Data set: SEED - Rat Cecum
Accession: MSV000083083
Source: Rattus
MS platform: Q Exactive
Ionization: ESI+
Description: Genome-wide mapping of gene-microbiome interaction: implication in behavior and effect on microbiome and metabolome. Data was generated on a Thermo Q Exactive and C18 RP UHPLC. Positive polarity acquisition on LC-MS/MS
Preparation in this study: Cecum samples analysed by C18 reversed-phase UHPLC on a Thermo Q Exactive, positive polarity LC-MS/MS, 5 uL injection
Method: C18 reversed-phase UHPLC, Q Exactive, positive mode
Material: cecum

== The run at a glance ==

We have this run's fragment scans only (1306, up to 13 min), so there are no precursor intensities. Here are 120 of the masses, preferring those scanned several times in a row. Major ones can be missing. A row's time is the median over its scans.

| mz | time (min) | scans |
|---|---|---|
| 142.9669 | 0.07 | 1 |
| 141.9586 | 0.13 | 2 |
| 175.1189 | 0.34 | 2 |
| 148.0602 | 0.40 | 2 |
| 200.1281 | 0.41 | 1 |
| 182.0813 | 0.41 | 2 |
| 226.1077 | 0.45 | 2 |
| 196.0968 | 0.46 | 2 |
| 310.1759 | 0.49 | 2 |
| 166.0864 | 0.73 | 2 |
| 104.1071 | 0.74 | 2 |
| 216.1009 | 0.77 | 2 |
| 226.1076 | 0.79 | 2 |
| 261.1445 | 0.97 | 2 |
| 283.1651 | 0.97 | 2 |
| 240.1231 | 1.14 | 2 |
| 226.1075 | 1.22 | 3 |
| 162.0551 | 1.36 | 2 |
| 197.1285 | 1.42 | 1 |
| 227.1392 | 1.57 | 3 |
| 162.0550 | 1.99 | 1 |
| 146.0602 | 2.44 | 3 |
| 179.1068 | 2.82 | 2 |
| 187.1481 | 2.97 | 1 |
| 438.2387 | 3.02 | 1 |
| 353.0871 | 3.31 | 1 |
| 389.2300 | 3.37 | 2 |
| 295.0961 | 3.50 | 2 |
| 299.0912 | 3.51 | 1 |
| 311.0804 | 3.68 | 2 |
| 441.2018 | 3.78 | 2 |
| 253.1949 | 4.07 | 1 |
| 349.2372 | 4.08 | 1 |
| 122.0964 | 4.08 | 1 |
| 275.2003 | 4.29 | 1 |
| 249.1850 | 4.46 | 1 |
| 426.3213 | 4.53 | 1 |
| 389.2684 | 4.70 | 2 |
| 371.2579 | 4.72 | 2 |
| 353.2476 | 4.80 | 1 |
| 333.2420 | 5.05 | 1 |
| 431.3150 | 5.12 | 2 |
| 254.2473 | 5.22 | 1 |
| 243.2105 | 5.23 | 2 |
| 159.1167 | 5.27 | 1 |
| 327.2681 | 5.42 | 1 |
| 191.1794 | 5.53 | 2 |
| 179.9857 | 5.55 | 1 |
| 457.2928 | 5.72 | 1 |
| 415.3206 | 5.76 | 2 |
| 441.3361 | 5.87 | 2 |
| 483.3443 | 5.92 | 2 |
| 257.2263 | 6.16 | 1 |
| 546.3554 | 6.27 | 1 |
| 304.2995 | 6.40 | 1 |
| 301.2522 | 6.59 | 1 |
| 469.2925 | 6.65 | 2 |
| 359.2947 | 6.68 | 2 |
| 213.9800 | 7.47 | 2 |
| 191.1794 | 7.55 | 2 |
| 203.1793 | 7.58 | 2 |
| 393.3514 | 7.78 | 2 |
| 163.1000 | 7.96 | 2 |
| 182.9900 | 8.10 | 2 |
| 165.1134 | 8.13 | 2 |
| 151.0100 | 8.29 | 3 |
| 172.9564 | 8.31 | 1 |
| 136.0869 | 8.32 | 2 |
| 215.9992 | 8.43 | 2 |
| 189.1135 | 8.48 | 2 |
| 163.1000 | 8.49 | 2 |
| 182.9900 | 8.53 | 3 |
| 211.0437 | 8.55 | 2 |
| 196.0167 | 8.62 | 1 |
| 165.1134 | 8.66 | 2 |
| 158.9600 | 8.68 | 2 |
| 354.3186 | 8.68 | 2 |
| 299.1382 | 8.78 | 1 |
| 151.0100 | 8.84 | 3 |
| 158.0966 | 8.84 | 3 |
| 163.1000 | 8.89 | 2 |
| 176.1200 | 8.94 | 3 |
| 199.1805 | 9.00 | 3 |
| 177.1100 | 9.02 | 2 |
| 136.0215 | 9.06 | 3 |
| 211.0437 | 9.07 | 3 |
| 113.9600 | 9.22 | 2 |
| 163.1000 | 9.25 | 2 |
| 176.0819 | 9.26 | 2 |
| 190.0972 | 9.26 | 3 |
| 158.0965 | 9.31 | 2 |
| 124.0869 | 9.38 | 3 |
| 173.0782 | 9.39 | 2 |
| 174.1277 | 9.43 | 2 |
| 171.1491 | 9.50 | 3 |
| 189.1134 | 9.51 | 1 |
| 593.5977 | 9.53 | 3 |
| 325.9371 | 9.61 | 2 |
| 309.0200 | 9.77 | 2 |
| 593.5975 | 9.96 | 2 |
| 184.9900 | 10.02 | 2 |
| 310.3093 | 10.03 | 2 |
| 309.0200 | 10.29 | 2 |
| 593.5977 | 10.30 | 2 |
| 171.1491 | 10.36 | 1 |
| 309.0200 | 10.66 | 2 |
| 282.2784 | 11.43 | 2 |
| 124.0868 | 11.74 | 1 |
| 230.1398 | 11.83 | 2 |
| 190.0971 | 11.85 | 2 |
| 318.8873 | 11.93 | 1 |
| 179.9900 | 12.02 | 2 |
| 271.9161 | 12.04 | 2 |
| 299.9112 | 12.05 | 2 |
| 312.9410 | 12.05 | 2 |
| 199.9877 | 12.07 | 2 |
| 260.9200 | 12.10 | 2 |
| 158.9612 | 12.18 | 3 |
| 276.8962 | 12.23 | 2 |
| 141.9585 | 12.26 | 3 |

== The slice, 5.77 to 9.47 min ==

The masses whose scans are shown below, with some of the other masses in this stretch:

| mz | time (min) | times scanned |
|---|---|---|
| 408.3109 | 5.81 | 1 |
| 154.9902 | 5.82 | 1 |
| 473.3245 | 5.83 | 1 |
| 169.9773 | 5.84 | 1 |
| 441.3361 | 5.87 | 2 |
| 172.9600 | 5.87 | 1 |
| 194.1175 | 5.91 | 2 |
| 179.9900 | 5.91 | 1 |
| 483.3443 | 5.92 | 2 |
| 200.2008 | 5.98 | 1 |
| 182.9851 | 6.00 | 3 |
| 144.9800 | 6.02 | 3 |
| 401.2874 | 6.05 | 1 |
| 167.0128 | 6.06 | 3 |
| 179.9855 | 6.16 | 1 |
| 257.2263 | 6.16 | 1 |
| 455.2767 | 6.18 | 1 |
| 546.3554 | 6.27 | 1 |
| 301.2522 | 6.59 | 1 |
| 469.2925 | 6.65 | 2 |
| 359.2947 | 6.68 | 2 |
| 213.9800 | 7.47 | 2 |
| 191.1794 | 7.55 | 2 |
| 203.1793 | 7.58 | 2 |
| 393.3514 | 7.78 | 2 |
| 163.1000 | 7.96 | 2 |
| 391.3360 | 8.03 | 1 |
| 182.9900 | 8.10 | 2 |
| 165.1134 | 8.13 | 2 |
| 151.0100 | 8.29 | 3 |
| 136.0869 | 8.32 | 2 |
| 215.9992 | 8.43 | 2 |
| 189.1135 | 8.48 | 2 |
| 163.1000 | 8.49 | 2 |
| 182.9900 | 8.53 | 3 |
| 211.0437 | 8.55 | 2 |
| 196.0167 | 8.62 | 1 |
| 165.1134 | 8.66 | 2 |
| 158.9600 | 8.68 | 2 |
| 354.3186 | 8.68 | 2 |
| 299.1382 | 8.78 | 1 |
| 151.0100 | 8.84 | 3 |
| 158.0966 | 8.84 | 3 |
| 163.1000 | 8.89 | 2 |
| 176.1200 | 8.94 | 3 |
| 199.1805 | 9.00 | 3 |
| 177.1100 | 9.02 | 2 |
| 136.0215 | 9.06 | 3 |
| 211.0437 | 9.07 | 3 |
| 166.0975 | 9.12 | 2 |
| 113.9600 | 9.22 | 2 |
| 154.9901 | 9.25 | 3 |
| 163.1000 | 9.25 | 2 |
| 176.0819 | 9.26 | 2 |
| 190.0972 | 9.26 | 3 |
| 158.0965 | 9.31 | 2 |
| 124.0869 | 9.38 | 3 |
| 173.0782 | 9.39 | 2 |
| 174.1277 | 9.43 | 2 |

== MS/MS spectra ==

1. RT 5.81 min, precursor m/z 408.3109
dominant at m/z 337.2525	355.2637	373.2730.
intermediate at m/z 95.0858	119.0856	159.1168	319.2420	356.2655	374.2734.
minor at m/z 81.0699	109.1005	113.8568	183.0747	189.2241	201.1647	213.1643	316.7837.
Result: Precursor loses H2O + NH3 to 373.2730. Assigned product ions: 373.2730 C24H37O3+, 355.2637 C24H35O2+, 337.2525 C24H33O+. Ion C24H42NO4+, likely [M+NH4]+ of C24H38O4; structure open. (p = 0.95). Likely class: Steroids and steroid derivatives.
Ranked candidates for C24H38O4 [M+NH4]+:
  12alpha-hydroxy-3-oxo-5beta-cholan-24-oate, CC(CCC(=O)O)C1CCC2C3CCC4CC(=O)CCC4(C)C3CC(O)C12C, p=0.28
  7alpha-hydroxy-3-oxo-5beta-cholan-24-oate, CC(CCC(=O)O)C1CCC2C3C(O)CC4CC(=O)CCC4(C)C3CCC12C, p=0.21
  CC(CCC(=O)O)C1CCC2C3CC(=O)C4CC(O)CCC4(C)C3CCC12C, p=0.03
  none of these, p=0.48

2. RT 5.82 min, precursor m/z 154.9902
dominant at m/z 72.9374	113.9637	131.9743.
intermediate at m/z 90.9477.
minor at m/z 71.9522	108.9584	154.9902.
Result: Likely inorganic or metal-containing ion. (p = 0.80)

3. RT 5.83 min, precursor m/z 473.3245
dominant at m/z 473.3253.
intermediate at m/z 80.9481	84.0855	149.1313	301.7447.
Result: Best ion formula, uncertain: C29H45O5+. This scan alone may not settle the call.

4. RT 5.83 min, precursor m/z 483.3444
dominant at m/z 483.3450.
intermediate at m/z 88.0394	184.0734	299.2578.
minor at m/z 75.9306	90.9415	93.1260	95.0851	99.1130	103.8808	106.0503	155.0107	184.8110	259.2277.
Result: Low-mass fragments fit 106.0503 C3H8NO3+, 95.0851 C7H11+, 88.0394 C3H6NO2+. Formula: undetermined. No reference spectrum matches.

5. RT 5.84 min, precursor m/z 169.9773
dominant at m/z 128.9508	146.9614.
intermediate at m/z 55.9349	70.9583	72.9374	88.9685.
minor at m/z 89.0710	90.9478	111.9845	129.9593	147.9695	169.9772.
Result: Likely inorganic or metal-containing ion. (p = 0.80)

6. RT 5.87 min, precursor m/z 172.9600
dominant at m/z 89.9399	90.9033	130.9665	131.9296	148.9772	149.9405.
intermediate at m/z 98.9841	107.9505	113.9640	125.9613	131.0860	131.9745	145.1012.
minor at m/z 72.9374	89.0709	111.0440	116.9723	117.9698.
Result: Likely inorganic or metal-containing ion. (p = 0.80)

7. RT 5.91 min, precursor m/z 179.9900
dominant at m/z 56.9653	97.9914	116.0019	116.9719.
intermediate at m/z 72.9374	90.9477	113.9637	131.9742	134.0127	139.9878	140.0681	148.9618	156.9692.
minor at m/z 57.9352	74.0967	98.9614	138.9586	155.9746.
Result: Likely inorganic or metal-containing ion. (p = 0.80)

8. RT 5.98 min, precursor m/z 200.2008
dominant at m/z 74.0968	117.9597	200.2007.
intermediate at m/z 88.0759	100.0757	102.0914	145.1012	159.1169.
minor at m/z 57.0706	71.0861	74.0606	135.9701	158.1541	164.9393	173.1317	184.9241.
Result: Precursor loses C3H6 to 158.1541. Ion C12H26NO+, likely [M+H]+ of C12H25NO; structure open. (p = 0.97). Likely class: Fatty Acyls.
Ranked candidates for C12H25NO [M+H]+:
  N,N-diethyloctanamide, CCCCCCCC(=O)N(CC)CC, p=0.09
  Dodecanamide, CCCCCCCCCCCC(N)=O, p=0.07
  none of these, p=0.84

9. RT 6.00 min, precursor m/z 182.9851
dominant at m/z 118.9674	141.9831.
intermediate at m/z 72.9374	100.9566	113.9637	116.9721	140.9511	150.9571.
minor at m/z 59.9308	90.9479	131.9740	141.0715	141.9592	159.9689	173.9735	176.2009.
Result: Likely inorganic or metal-containing ion. (p = 0.80)

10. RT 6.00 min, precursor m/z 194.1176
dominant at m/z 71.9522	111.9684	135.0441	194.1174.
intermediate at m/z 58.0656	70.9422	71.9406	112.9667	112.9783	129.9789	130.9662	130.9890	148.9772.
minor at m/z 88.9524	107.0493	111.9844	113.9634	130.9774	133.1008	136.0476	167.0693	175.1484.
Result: Precursor loses C3H9N to 135.0441. Peaks explained: 135.0441 C8H7O2+, 107.0493 C7H7O+, 58.0656 C3H8N+. Ion C11H16NO2+, likely [M]+ of C11H16NO2; structure open.

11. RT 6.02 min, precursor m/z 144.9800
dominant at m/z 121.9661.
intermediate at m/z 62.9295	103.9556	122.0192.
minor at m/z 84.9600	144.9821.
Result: Likely inorganic or metal-containing ion. (p = 0.80)

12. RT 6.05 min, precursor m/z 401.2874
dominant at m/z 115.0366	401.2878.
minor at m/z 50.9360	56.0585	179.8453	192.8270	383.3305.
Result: Ion C20H42NaO6+, likely [M+Na]+ of C20H42O6; structure open. This scan alone may not settle the call. (p = 0.80)

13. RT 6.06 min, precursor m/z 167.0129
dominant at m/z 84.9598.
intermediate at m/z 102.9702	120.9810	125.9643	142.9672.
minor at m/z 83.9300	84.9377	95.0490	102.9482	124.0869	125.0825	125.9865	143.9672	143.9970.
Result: Likely inorganic or metal-containing ion. (p = 0.80)

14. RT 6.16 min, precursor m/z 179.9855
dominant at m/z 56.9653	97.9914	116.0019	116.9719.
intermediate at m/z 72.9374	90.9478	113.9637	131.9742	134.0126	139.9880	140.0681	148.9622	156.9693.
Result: Likely inorganic or metal-containing ion. (p = 0.80)

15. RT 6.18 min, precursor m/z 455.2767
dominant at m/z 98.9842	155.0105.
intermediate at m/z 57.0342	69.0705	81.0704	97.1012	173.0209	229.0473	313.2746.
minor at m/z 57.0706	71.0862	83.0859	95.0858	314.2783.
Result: Peaks explained: 229.0473 C6H14O7P+, 173.0209 C3H10O6P+, 155.0105 C3H8O5P+, 98.9842 H4O4P+. Tentatively the lipid LPG O-15:1 (C21H43O8P, [M+H]+). (p = 0.50)

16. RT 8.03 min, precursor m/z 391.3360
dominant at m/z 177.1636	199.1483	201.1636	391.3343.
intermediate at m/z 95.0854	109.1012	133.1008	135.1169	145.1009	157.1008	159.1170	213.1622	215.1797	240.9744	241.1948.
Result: Fragment formulas: 201.1636 C15H21+, 177.1636 C13H21+. Best ion formula, uncertain: C29H43+. (p = 0.50)

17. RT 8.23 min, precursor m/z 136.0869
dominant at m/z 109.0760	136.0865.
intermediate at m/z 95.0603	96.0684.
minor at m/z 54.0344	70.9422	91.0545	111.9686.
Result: Assigned ions: 109.0760 C6H9N2+, 95.0603 C5H7N2+, 54.0344 C3H4N+. Composition C7H10N3+; not identified further. (p = 1.00)

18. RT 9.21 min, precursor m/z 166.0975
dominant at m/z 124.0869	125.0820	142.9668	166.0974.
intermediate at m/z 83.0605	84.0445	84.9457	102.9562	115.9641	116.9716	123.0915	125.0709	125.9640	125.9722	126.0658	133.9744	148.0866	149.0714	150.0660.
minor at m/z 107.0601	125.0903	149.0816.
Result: Fragment formulas: 124.0869 C6H10N3+, 83.0605 C4H7N2+. Ion C8H12N3O+, likely [M+H]+ of C8H11N3O; structure open. (p = 0.95)

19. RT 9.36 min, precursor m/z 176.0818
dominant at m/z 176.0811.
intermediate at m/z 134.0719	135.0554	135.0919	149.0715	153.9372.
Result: Peaks explained: 149.0715 C8H9N2O+, 135.0554 C7H7N2O+, 134.0719 C7H8N3+. Composition C9H10N3O+; not identified further. (p = 0.93)

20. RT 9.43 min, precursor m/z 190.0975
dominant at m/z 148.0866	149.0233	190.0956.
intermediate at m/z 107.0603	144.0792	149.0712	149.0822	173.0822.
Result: Precursor loses C2H2O to 148.0866. Low-mass fragments fit 149.0822 C7H9N4+, 148.0866 C8H10N3+, 107.0603 C6H7N2+. Formula: undetermined. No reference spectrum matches.

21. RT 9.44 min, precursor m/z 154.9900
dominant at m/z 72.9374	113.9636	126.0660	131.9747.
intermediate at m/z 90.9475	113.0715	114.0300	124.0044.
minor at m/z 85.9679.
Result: Likely inorganic or metal-containing ion. (p = 0.80)

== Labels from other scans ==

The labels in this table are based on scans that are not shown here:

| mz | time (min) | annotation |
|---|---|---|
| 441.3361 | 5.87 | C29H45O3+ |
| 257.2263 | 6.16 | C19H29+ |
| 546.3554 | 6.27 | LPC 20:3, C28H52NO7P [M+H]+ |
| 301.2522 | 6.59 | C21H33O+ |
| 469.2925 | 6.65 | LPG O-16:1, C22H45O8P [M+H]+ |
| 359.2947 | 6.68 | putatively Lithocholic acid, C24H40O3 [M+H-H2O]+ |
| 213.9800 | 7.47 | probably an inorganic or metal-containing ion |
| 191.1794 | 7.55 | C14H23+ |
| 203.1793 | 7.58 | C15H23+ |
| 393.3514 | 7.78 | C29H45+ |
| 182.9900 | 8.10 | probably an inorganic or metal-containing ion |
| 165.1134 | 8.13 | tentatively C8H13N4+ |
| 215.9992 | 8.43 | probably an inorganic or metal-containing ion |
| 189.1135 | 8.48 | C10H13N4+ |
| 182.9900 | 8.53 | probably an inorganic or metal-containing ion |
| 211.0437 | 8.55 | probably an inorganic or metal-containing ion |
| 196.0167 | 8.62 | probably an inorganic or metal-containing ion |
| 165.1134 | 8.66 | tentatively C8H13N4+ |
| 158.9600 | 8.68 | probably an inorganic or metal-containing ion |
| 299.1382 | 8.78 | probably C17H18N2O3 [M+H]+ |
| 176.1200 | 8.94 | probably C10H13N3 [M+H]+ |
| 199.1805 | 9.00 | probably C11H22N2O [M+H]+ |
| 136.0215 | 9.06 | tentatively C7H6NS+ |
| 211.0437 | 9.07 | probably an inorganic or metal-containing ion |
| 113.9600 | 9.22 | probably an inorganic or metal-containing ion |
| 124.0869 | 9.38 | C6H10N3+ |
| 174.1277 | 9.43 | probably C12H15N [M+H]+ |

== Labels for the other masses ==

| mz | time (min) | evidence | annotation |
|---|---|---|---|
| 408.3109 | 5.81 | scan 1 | probably C24H38O4 [M+NH4]+ |
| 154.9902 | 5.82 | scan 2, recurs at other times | probably an inorganic or metal-containing ion (perhaps background, or a peak's tail) |
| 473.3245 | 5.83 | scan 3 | tentatively C29H45O5+ |
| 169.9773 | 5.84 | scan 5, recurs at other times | probably an inorganic or metal-containing ion (perhaps background, or a peak's tail) |
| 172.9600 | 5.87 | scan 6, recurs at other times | probably an inorganic or metal-containing ion (perhaps background, or a peak's tail) |
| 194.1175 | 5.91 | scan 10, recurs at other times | probably C11H16NO2 [M]+ (perhaps background, or a peak's tail) |
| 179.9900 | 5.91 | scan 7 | probably an inorganic or metal-containing ion |
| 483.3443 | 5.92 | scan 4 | unknown |
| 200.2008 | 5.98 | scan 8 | probably C12H25NO [M+H]+ |
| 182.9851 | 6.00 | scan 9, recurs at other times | probably an inorganic or metal-containing ion (perhaps background, or a peak's tail) |
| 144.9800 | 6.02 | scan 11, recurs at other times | probably an inorganic or metal-containing ion (perhaps background, or a peak's tail) |
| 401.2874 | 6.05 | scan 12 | probably C20H42O6 [M+Na]+ |
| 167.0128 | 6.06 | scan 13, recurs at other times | probably an inorganic or metal-containing ion (perhaps background, or a peak's tail) |
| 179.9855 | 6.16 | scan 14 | probably an inorganic or metal-containing ion |
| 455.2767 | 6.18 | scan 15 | tentatively LPG O-15:1, C21H43O8P [M+H]+ |
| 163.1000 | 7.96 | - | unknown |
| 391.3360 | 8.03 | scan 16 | tentatively C29H43+ |
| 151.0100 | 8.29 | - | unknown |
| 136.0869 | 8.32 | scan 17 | C7H10N3+ |
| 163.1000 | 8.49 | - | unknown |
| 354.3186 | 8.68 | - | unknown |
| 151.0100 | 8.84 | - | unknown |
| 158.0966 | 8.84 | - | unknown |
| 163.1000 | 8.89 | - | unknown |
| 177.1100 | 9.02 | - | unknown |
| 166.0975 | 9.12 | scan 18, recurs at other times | probably C8H11N3O [M+H]+ (perhaps background, or a peak's tail) |
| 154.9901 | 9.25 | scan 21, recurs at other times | probably an inorganic or metal-containing ion (perhaps background, or a peak's tail) |
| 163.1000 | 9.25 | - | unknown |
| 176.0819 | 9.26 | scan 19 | C9H10N3O+ |
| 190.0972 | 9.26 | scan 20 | unknown |
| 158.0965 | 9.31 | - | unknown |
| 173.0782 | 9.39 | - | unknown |